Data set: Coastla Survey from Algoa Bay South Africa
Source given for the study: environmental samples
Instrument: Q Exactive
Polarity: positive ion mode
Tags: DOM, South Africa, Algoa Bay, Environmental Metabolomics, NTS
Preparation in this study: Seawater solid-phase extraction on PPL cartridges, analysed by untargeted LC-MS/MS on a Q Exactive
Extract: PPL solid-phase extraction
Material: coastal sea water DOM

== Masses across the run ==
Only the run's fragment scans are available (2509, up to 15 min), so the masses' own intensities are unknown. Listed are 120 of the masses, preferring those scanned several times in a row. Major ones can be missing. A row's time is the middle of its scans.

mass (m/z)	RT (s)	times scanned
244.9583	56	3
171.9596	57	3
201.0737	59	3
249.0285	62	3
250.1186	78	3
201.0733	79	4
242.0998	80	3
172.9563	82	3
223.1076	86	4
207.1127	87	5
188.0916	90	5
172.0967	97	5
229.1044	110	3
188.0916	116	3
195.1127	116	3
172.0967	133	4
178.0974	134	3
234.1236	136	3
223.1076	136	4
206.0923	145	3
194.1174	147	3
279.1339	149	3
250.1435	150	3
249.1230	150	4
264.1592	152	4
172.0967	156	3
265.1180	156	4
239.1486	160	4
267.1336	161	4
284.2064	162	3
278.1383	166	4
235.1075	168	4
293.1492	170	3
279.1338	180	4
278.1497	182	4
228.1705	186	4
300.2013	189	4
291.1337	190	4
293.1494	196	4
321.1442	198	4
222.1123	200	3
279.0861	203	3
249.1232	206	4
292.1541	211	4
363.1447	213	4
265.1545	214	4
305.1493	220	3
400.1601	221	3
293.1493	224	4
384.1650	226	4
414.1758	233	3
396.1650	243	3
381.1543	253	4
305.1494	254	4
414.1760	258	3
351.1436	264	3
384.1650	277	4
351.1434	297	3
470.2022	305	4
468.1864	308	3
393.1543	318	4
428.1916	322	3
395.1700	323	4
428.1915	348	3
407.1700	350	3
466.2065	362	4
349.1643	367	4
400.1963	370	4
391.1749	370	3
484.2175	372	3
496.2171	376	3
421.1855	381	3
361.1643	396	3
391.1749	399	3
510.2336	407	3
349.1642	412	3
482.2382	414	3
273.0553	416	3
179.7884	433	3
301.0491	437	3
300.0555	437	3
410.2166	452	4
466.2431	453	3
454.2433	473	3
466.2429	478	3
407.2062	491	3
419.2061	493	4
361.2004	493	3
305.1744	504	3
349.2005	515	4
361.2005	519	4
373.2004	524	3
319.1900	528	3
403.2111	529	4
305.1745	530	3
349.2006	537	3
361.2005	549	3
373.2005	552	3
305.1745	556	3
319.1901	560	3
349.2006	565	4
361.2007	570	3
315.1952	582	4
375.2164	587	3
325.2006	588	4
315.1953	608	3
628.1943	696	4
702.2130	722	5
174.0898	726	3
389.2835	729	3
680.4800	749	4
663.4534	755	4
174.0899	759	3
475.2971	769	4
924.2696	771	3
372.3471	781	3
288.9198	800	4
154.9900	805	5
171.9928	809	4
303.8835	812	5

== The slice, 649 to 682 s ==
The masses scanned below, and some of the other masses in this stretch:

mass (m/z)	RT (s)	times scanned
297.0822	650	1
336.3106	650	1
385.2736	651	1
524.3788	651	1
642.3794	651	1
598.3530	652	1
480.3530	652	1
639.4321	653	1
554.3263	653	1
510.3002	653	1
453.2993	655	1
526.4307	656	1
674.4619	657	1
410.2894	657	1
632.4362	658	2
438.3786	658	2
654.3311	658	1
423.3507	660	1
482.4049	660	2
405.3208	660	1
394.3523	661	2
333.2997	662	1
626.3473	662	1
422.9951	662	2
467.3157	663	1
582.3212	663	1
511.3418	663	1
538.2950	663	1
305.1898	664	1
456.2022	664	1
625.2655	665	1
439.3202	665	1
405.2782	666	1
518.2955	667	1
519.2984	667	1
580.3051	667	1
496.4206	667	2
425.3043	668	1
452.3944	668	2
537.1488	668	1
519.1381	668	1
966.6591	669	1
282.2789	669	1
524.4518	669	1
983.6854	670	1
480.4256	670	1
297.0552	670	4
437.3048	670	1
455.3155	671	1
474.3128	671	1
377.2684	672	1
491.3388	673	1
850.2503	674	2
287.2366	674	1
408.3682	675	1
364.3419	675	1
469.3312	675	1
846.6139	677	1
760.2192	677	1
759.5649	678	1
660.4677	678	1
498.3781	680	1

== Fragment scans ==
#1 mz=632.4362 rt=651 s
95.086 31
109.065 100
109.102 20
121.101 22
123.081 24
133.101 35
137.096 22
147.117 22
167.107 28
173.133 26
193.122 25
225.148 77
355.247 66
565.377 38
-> Best ion formula, uncertain: C33H62NO10+. Estimated probability 0.57.
Annotated peaks: 95.086 = C7H11+; 109.065 = C7H9O+; 109.102 = C8H13+; 137.096 = C9H13O+; 147.117 = C11H15+; 167.107 = C10H15O2+; 173.133 = C13H17+; 193.122 = C12H17O2+; 225.148 = C13H21O3+; 355.247 = C20H35O5+

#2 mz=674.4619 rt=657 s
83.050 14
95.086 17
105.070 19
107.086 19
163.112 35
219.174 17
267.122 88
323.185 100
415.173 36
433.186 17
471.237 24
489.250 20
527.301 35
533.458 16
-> [M+NH4]+ of C39H60O8; a weak lead is CC(C)(C)c1cc(CCC(=O)OCC(CO)(CO)COC(=O)CCc2cc(C(C)(C)C)c(O)c(C(C)(C)C)c2)cc(C(C)(C)C)c1O or something close to it. Estimated probability 0.51.
Ranked candidates for C39H60O8 [M+NH4]+: CC(C)(C)c1cc(CCC(=O)OCC(CO)(CO)COC(=O)CCc2cc(C(C)(C)C)c(O)c(C(C)(C)C)c2)cc(C(C)(C)C)c1O: 0.36; other: 0.64
Annotated peaks: 83.050 = C5H7O+; 95.086 = C7H11+; 105.070 = C8H9+; 107.086 = C8H11+; 163.112 = C11H15O+; 219.174 = C15H23O+; 267.122 = C14H19O5+; 323.185 = C18H27O5+; 433.186 = C23H29O8+; 489.250 = C27H37O8+ loss of C12H27N; 533.458 = C34H61O4+ loss of C5H3NO4

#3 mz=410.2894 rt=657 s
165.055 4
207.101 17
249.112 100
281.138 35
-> Candidate ion formulas, none certain: C23H40NO5+ 0.32. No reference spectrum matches.

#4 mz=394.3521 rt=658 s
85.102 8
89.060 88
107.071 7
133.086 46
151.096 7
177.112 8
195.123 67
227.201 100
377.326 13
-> Likely formula C21H44O5 ([M+NH4]+, ion C21H48NO5+). Estimated probability 0.93. Class: Organooxygen compounds.
Ranked candidates for C21H44O5 [M+NH4]+: 2-[2-[2-(2-tridecoxyethoxy)ethoxy]ethoxy]ethanol, CCCCCCCCCCCCCOCCOCCOCCOCCO: 0.13; 2-[2-[2-(2-tridecan-7-yloxyethoxy)ethoxy]ethoxy]ethanol, CCCCCCC(CCCCCC)OCCOCCOCCOCCO: 0.06; CCCCCCCCCCCC(C)OCCOCCOCCOCCO (in silico): 0.04; other: 0.77
Annotated peaks: 85.102 = C6H13+; 107.071 = C4H11O3+; 151.096 = C6H15O4+; 195.123 = C8H19O5+ loss of C13H29N; 377.326 = C21H45O5+ loss of NH3

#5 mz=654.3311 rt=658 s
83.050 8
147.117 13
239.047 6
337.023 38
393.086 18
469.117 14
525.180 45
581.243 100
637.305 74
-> Tentatively CC(C)(C)c1ccc(OP2(=O)OCC3(CO2)COP(=O)(Oc2ccc(C(C)(C)C)cc2C(C)(C)C)OC3)c(C(C)(C)C)c1 (C33H50O8P2, [M+NH4]+). Estimated probability 0.66. Class: Organic phosphoric acids and derivatives.
Ranked candidates for C33H50O8P2 [M+NH4]+: CC(C)(C)c1ccc(OP2(=O)OCC3(CO2)COP(=O)(Oc2ccc(C(C)(C)C)cc2C(C)(C)C)OC3)c(C(C)(C)C)c1: 0.66; other: 0.34
Annotated peaks: 83.050 = C5H7O+; 147.117 = C11H15+; 239.047 = C11H12O4P+; 337.023 = C11H15O8P2+; 393.086 = C15H23O8P2+; 469.117 = C21H27O8P2+ loss of C12H27N; 525.180 = C25H35O8P2+ loss of C8H19N; 581.243 = C29H43O8P2+ loss of C4H11N; 637.305 = C33H51O8P2+ loss of NH3

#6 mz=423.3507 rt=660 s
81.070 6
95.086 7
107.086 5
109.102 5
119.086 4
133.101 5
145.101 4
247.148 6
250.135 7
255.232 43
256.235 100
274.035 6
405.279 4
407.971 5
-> Best ion formula, uncertain: C22H48NO6+. The selected precursor is its M+1 isotope peak.

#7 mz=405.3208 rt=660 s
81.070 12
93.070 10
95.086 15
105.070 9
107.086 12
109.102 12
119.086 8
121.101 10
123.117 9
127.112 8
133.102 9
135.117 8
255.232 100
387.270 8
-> Best ion formula, uncertain: C22H45O6+. Estimated probability 0.57.
Ranked candidates for C22H44O6 [M+H]+: 3,5,10,14,15-pentahydroxy-12,16-dimethylicosan-2-one, CCCCC(C)C(O)C(O)CC(C)CC(O)CCCCC(O)CC(O)C(C)=O: 0.13; 2-[2-[2-(2-hydroxyethoxy)ethoxy]ethoxy]ethyl tetradecanoate, CCCCCCCCCCCCCC(=O)OCCOCCOCCOCCO: 0.08; other: 0.79
Annotated peaks: 81.070 = C6H9+; 93.070 = C7H9+; 95.086 = C7H11+; 105.070 = C8H9+; 107.086 = C8H11+; 109.102 = C8H13+; 119.086 = C9H11+; 123.117 = C9H15+; 127.112 = C8H15O+; 135.117 = C10H15+; 255.232 = C16H31O2+ loss of C6H14O4

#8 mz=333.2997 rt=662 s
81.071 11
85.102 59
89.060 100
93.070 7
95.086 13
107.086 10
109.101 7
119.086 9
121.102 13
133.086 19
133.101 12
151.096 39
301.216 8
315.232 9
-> [M+H]+ of C19H40O4; a weak lead is 2-[2-(2-tridecoxyethoxy)ethoxy]ethanol, CCCCCCCCCCCCCOCCOCCOCCO or something close to it. Estimated probability 0.51. Class: Organooxygen compounds.
Ranked candidates for C19H40O4 [M+H]+: 2-[2-(2-tridecoxyethoxy)ethoxy]ethanol, CCCCCCCCCCCCCOCCOCCOCCO: 0.18; other: 0.82
Annotated peaks: 81.071 = C6H9+; 85.102 = C6H13+; 93.070 = C7H9+; 95.086 = C7H11+; 107.086 = C8H11+; 109.101 = C8H13+; 119.086 = C9H11+; 151.096 = C6H15O4+ loss of C13H26

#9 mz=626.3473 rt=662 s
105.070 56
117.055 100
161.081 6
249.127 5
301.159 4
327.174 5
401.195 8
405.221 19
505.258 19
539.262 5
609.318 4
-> Best ion formula, uncertain: C39H48NO6+. Estimated probability 0.72.
Annotated peaks: 105.070 = C8H9+; 117.055 = C5H9O3+; 161.081 = C7H13O4+; 249.127 = C18H17O+; 301.159 = C22H21O+; 327.174 = C24H23O+; 401.195 = C23H29O6+; 405.221 = C30H29O+; 505.258 = C31H37O6+ loss of C8H11N

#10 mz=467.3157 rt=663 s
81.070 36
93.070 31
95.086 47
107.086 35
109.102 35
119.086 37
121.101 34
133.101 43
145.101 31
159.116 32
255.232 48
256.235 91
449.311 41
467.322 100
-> By mass alone: 119.086 C9H11+, 109.102 C8H13+, 107.086 C8H11+, 95.086 C7H11+, 93.070 C7H9+. No confident formula. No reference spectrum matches.

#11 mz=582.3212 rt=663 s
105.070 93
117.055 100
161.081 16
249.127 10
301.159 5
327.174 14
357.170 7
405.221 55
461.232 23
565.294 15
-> Losses from the precursor: NH3 to 565.294. Candidate ion formulas, none certain: C37H44NO5+ 0.84; C29H48N3O7S+ 0.15. Under C37H44NO5+: assigned product ions: 565.294 C37H41O5+, 461.232 C29H33O5+, 405.221 C30H29O+, 357.170 C21H25O5+, 327.174 C24H23O+, 301.159 C22H21O+, 249.127 C18H17O+, 161.081 C7H13O4+, 117.055 C5H9O3+, 105.070 C8H9+. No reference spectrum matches.

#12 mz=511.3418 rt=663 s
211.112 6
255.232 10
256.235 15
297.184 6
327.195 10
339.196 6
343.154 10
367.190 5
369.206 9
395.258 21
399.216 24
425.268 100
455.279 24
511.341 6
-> Composition C32H47O5+; not identified further. Estimated probability 0.96.
Annotated peaks: 211.112 = C15H15O+; 255.232 = C16H31O2+; 297.184 = C20H25O2+; 327.195 = C21H27O3+ loss of C11H20O2; 339.196 = C22H27O3+ loss of C10H20O2; 343.154 = C20H23O5+ loss of C12H24; 367.190 = C23H27O4+ loss of C9H20O; 369.206 = C23H29O4+ loss of C9H18O; 395.258 = C26H35O3+ loss of C6H12O2; 399.216 = C24H31O5+ loss of C8H16; 425.268 = C27H37O4+ loss of C5H10O; 455.279 = C28H39O5+ loss of C4H8; 511.341 = precursor

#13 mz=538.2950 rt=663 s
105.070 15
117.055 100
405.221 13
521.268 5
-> Candidate ion formulas, none certain: C35H40NO4+ 0.87; C27H44N3O6S+ 0.09. Under C35H40NO4+: assigned product ions: 521.268 C35H37O4+, 405.221 C30H29O+, 117.055 C5H9O3+, 105.070 C8H9+. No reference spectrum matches.

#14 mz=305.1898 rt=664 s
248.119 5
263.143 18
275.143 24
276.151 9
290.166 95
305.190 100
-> Composition C22H25O+; not identified further. Estimated probability 0.98.
Annotated peaks: 263.143 = C19H19O+ loss of C3H6; 275.143 = C20H19O+ loss of C2H6; 290.166 = C21H22O+•; 305.190 = precursor

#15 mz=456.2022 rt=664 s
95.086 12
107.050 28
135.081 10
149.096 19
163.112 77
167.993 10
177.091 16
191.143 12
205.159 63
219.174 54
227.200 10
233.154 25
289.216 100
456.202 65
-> Best ion formula, uncertain: C26H34NO2S2+. Estimated probability 0.74.
Annotated peaks: 95.086 = C7H11+; 107.050 = C7H7O+; 163.112 = C11H15O+; 167.993 = C7H6NS2+; 177.091 = C11H13O2+; 191.143 = C13H19O+; 205.159 = C14H21O+; 219.174 = C15H23O+; 227.200 = C14H27O2+; 233.154 = C15H21O2+; 289.216 = C19H29O2+ loss of C7H5NS2; 456.202 = precursor

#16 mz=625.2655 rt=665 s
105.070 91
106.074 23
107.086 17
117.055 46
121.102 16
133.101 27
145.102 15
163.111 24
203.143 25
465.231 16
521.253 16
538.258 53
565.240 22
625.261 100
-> By mass alone: 117.055 C5H9O3+, 107.086 C8H11+, 105.070 C8H9+. Candidate ion formulas, none certain: C35H37N4O7+ 0.17. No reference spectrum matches.

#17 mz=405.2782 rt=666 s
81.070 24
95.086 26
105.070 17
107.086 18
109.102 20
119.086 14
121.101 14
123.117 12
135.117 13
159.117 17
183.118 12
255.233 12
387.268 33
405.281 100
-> Composition C28H37O2+; not identified further. Estimated probability 0.97.
Annotated peaks: 81.070 = C6H9+; 95.086 = C7H11+; 105.070 = C8H9+; 107.086 = C8H11+; 109.102 = C8H13+; 119.086 = C9H11+; 123.117 = C9H15+; 135.117 = C10H15+; 183.118 = C14H15+; 255.233 = C16H31O2+ loss of C12H6; 387.268 = C28H35O+ loss of H2O; 405.281 = precursor

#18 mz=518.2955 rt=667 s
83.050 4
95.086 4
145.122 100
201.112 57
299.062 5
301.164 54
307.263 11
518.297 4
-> Best ion formula, uncertain: C25H44NO10+. Estimated probability 0.65.
Ranked candidates for C25H40O10 [M+NH4]+: CC(C)C1OC(=O)C(C(C)C)OC(=O)C(C(C)C)OC(=O)C(C(C)C)OC(=O)C(C(C)C)OC1=O (in silico): 0.16; other: 0.84
Annotated peaks: 83.050 = C5H7O+; 95.086 = C7H11+; 145.122 = C8H17O2+; 201.112 = C10H17O4+; 301.164 = C15H25O6+; 307.263 = C20H35O2+; 518.297 = precursor

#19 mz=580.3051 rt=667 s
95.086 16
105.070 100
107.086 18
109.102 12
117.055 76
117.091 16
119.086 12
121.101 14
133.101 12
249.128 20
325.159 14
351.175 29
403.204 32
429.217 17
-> By mass alone: 119.086 C9H11+, 117.091 C6H13O2+, 117.055 C5H9O3+, 109.102 C8H13+, 107.086 C8H11+, 105.070 C8H9+. No confident formula. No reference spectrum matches.

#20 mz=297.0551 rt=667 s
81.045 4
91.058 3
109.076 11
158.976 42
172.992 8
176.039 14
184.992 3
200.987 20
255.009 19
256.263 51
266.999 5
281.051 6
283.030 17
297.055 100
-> Tentatively imazalil, C=CCOC(Cn1ccnc1)c1ccc(Cl)cc1Cl (C14H14Cl2N2O, [M+H]+). Estimated probability 0.69. Class: Benzene and substituted derivatives.
Ranked candidates for C14H14Cl2N2O [M+H]+: imazalil, C=CCOC(Cn1ccnc1)c1ccc(Cl)cc1Cl: 0.69; other: 0.31
Annotated peaks: 81.045 = C4H5N2+; 109.076 = C6H9N2+ loss of C8H6Cl2O; 158.976 = C7H5Cl2+ loss of C7H10N2O; 172.992 = C8H7Cl2+ loss of C6H8N2O; 176.039 = C11H9Cl+•; 184.992 = C9H7Cl2+ loss of C5H8N2O; 200.987 = C9H7Cl2O+ loss of C5H8N2; 255.009 = C11H9Cl2N2O+ loss of C3H6; 297.055 = precursor

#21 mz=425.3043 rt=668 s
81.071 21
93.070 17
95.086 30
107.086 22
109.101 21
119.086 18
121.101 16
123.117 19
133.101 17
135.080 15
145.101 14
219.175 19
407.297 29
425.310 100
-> By mass alone: 123.117 C9H15+, 119.086 C9H11+, 109.101 C8H13+, 107.086 C8H11+, 95.086 C7H11+, 93.070 C7H9+. No confident formula. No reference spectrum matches.

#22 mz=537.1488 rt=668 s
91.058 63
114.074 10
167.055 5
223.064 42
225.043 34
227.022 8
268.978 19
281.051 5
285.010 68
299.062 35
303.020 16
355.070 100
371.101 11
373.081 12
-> Reads as siloxane background ion. Estimated probability 0.95.

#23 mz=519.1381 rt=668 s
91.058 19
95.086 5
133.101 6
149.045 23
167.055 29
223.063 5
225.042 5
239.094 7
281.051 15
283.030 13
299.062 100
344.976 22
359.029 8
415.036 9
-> By mass alone: 149.045 C5H9O5+, 95.086 C7H11+. No confident formula. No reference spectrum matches.

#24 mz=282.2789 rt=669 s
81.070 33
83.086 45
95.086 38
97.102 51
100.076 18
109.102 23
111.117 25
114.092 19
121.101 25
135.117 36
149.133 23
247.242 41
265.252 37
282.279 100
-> Tentatively the lipid FA 18:1 amide (C18H35NO, [M+H]+). Estimated probability 0.52.
Annotated peaks: 81.070 = C6H9+; 83.086 = C6H11+ loss of C12H25NO; 95.086 = C7H11+ loss of C11H25NO; 97.102 = C7H13+ loss of C11H23NO; 100.076 = C5H10NO+ loss of C13H26; 109.102 = C8H13+ loss of C10H23NO; 111.117 = C8H15+ loss of C10H21NO; 114.092 = C6H12NO+ loss of C12H24; 135.117 = C10H15+; 149.133 = C11H17+; 247.242 = C18H31+ loss of H2O + NH3; 265.252 = C18H33O+ loss of NH3; 282.279 = precursor

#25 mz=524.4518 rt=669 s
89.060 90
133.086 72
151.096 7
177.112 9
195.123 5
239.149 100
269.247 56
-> Likely formula C28H58O7 ([M+NH4]+, ion C28H62NO7+). Estimated probability 0.76.
Ranked candidates for C28H58O7 [M+NH4]+: CCCCCCCCCCCCCCCCOCCOCCOCCOCCOCCOCCO: 0.24; CCCCCCCCCCCCCCCCC(O)COCCOCCOCCOCCOCCO (in silico): 0.03; other: 0.73
Annotated peaks: 151.096 = C6H15O4+; 195.123 = C8H19O5+; 239.149 = C10H23O6+; 269.247 = C17H33O2+

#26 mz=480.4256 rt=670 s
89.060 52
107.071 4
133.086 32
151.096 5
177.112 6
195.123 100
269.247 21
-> Best ion formula, uncertain: C26H58NO6+. Estimated probability 0.50.
Ranked candidates for C26H54O6 [M+NH4]+: 2-[2-[2-[2-(2-hexadecoxyethoxy)ethoxy]ethoxy]ethoxy]ethanol, CCCCCCCCCCCCCCCCOCCOCCOCCOCCOCCO: 0.10; other: 0.90
Annotated peaks: 107.071 = C4H11O3+; 151.096 = C6H15O4+; 195.123 = C8H19O5+

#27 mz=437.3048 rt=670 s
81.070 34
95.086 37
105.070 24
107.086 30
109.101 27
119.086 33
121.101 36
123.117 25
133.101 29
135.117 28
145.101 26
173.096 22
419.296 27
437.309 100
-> Losses from the precursor: H2O to 419.296. By mass alone: 135.117 C10H15+, 123.117 C9H15+, 119.086 C9H11+, 109.101 C8H13+, 107.086 C8H11+, 105.070 C8H9+, 95.086 C7H11+. No confident formula. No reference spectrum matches.

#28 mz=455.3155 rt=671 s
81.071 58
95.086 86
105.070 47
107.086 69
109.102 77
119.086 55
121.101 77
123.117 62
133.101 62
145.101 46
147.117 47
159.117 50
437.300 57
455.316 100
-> Composition C29H43O4+; not identified further. Estimated probability 1.00.
Annotated peaks: 81.071 = C6H9+; 95.086 = C7H11+; 105.070 = C8H9+; 107.086 = C8H11+; 109.102 = C8H13+; 119.086 = C9H11+; 123.117 = C9H15+; 147.117 = C11H15+; 455.316 = precursor

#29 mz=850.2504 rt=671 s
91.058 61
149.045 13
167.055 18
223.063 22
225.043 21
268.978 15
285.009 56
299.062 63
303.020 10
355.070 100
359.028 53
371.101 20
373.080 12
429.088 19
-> Reads as siloxane background ion. Estimated probability 0.95.

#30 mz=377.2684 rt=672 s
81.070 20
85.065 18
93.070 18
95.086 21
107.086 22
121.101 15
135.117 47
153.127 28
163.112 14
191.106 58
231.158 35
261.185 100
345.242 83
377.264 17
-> Likely formula C23H36O4 ([M+H]+, ion C23H37O4+). Estimated probability 0.87.
Annotated peaks: 81.070 = C6H9+; 85.065 = C5H9O+; 93.070 = C7H9+; 95.086 = C7H11+; 107.086 = C8H11+; 135.117 = C10H15+; 153.127 = C10H17O+; 163.112 = C11H15O+; 191.106 = C12H15O2+ loss of C11H22O2; 231.158 = C12H23O4+ loss of C11H14; 261.185 = C17H25O2+ loss of C6H12O2; 345.242 = C22H33O3+ loss of CH4O

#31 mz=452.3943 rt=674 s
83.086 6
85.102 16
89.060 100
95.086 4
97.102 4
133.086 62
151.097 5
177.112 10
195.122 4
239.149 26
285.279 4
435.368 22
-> Likely formula C24H50O6 ([M+NH4]+, ion C24H54NO6+). Estimated probability 0.94. Class: Organooxygen compounds.
Ranked candidates for C24H50O6 [M+NH4]+: CCCCCCCCCCCCCCOCCOCCOCCOCCOCCO: 0.53; other: 0.47
Annotated peaks: 83.086 = C6H11+; 85.102 = C6H13+; 95.086 = C7H11+; 97.102 = C7H13+; 151.097 = C6H15O4+; 239.149 = C10H23O6+; 435.368 = C24H51O6+ loss of NH3

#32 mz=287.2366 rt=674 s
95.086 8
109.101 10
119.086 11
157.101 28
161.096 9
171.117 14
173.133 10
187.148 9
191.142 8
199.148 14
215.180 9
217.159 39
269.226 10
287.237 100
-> Composition C20H31O+; not identified further. Estimated probability 1.00.
Annotated peaks: 95.086 = C7H11+ loss of C13H20O; 109.101 = C8H13+ loss of C12H18O; 119.086 = C9H11+ loss of C11H20O; 171.117 = C13H15+ loss of C7H16O; 173.133 = C13H17+ loss of C7H14O; 187.148 = C14H19+ loss of C6H12O; 191.142 = C13H19O+ loss of C7H12; 199.148 = C15H19+ loss of C5H12O; 215.180 = C16H23+ loss of C4H8O; 217.159 = C15H21O+ loss of C5H10; 269.226 = C20H29+ loss of H2O; 287.237 = precursor

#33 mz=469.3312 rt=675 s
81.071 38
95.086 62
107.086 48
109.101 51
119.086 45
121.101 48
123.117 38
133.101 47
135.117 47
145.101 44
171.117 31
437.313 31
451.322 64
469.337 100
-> Losses from the precursor: H2O to 451.322. By mass alone: 171.117 C13H15+, 135.117 C10H15+, 123.117 C9H15+, 119.086 C9H11+, 109.101 C8H13+, 107.086 C8H11+, 95.086 C7H11+. No confident formula. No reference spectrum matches.

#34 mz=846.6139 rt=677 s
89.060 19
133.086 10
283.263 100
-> Likely CCCCCCCCCCCCCCCC(=O)OCCOCCOCCOCCOCCOCCOCCOCCOCCOCCOCCOCCOCCO or a close isomer (C42H84O15, [M+NH4]+). Estimated probability 0.73. Class: Fatty Acyls.
Annotated peaks: 89.060 = C4H9O2+; 283.263 = C18H35O2+

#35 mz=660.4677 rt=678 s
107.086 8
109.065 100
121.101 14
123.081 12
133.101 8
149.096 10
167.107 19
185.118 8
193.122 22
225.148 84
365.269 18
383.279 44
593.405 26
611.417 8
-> Likely formula C35H62O10 ([M+NH4]+, ion C35H66NO10+). Estimated probability 0.99.
Annotated peaks: 107.086 = C8H11+; 109.065 = C7H9O+; 167.107 = C10H15O2+; 185.118 = C10H17O3+; 193.122 = C12H17O2+; 225.148 = C13H21O3+; 365.269 = C22H37O4+; 383.279 = C22H39O5+; 593.405 = C34H57O8+; 611.417 = C34H59O9+

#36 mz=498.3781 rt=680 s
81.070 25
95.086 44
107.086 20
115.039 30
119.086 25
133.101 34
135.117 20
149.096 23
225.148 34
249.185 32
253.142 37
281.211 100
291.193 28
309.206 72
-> Likely formula C28H48O6 ([M+NH4]+, ion C28H52NO6+). Estimated probability 0.94.
Annotated peaks: 81.070 = C6H9+; 95.086 = C7H11+; 107.086 = C8H11+; 115.039 = C5H7O3+; 119.086 = C9H11+; 135.117 = C10H15+; 225.148 = C13H21O3+; 249.185 = C16H25O2+; 281.211 = C17H29O3+; 309.206 = C18H29O4+ loss of C10H23NO2

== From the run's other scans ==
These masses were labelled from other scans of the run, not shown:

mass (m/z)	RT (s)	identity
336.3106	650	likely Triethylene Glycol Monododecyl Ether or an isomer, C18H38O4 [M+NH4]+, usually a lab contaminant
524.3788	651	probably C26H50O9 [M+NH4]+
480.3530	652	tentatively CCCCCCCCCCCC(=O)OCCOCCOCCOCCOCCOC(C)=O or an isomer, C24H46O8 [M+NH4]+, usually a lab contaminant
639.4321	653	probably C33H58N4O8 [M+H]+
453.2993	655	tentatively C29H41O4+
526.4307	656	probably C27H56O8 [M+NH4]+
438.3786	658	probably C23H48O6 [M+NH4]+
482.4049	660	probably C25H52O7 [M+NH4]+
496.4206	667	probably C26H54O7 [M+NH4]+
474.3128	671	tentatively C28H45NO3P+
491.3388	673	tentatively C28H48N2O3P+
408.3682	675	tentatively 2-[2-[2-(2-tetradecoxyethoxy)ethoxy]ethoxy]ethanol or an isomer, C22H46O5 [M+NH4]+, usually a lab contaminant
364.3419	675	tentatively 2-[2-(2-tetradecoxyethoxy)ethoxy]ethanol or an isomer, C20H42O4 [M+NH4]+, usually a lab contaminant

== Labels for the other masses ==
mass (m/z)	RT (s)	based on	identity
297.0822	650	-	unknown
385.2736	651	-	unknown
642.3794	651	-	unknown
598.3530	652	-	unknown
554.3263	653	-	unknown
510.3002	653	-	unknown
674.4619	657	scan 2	tentatively CC(C)(C)c1cc(CCC(=O)OCC(CO)(CO)COC(=O)CCc2cc(C(C)(C)C)c(O)c(C(C)(C)C)c2)cc(C(C)(C)C)c1O or an isomer, C39H60O8 [M+NH4]+, usually a lab contaminant
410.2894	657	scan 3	unknown
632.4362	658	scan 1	tentatively C33H62NO10+
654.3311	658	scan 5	tentatively CC(C)(C)c1ccc(OP2(=O)OCC3(CO2)COP(=O)(Oc2ccc(C(C)(C)C)cc2C(C)(C)C)OC3)c(C(C)(C)C)c1, C33H50O8P2 [M+NH4]+, usually a lab contaminant
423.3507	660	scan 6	perhaps an isotope peak of C22H48NO6+
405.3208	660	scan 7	tentatively C22H45O6+
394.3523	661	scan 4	probably C21H44O5 [M+NH4]+
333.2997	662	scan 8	tentatively 2-[2-(2-tridecoxyethoxy)ethoxy]ethanol or an isomer, C19H40O4 [M+H]+, usually a lab contaminant
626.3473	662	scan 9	tentatively C39H48NO6+
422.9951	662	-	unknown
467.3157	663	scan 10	unknown
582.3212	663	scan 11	unknown
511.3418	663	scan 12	C32H47O5+
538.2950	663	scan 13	unknown
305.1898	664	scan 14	C22H25O+
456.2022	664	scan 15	tentatively C26H34NO2S2+
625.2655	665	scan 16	unknown
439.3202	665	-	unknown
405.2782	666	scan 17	C28H37O2+
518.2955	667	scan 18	tentatively C25H44NO10+
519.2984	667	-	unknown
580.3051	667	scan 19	unknown
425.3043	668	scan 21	unknown
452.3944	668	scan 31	probably C24H50O6 [M+NH4]+
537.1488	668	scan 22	probably a siloxane background ion
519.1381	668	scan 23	unknown
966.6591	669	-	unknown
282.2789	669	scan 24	tentatively FA 18:1 amide, C18H35NO [M+H]+, usually a lab contaminant
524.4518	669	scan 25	probably C28H58O7 [M+NH4]+
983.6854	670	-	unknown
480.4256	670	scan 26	tentatively C26H58NO6+
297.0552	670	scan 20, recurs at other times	tentatively imazalil, C14H14Cl2N2O [M+H]+ (perhaps background, or a peak's tail)
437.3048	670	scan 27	unknown
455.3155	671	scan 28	C29H43O4+
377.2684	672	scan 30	probably C23H36O4 [M+H]+
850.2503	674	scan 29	probably a siloxane background ion
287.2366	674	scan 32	C20H31O+
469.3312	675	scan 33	unknown
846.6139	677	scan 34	likely CCCCCCCCCCCCCCCC(=O)OCCOCCOCCOCCOCCOCCOCCOCCOCCOCCOCCOCCOCCO or an isomer, C42H84O15 [M+NH4]+, usually a lab contaminant
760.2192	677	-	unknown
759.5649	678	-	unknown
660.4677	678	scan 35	probably C35H62O10 [M+NH4]+
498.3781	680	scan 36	probably C28H48O6 [M+NH4]+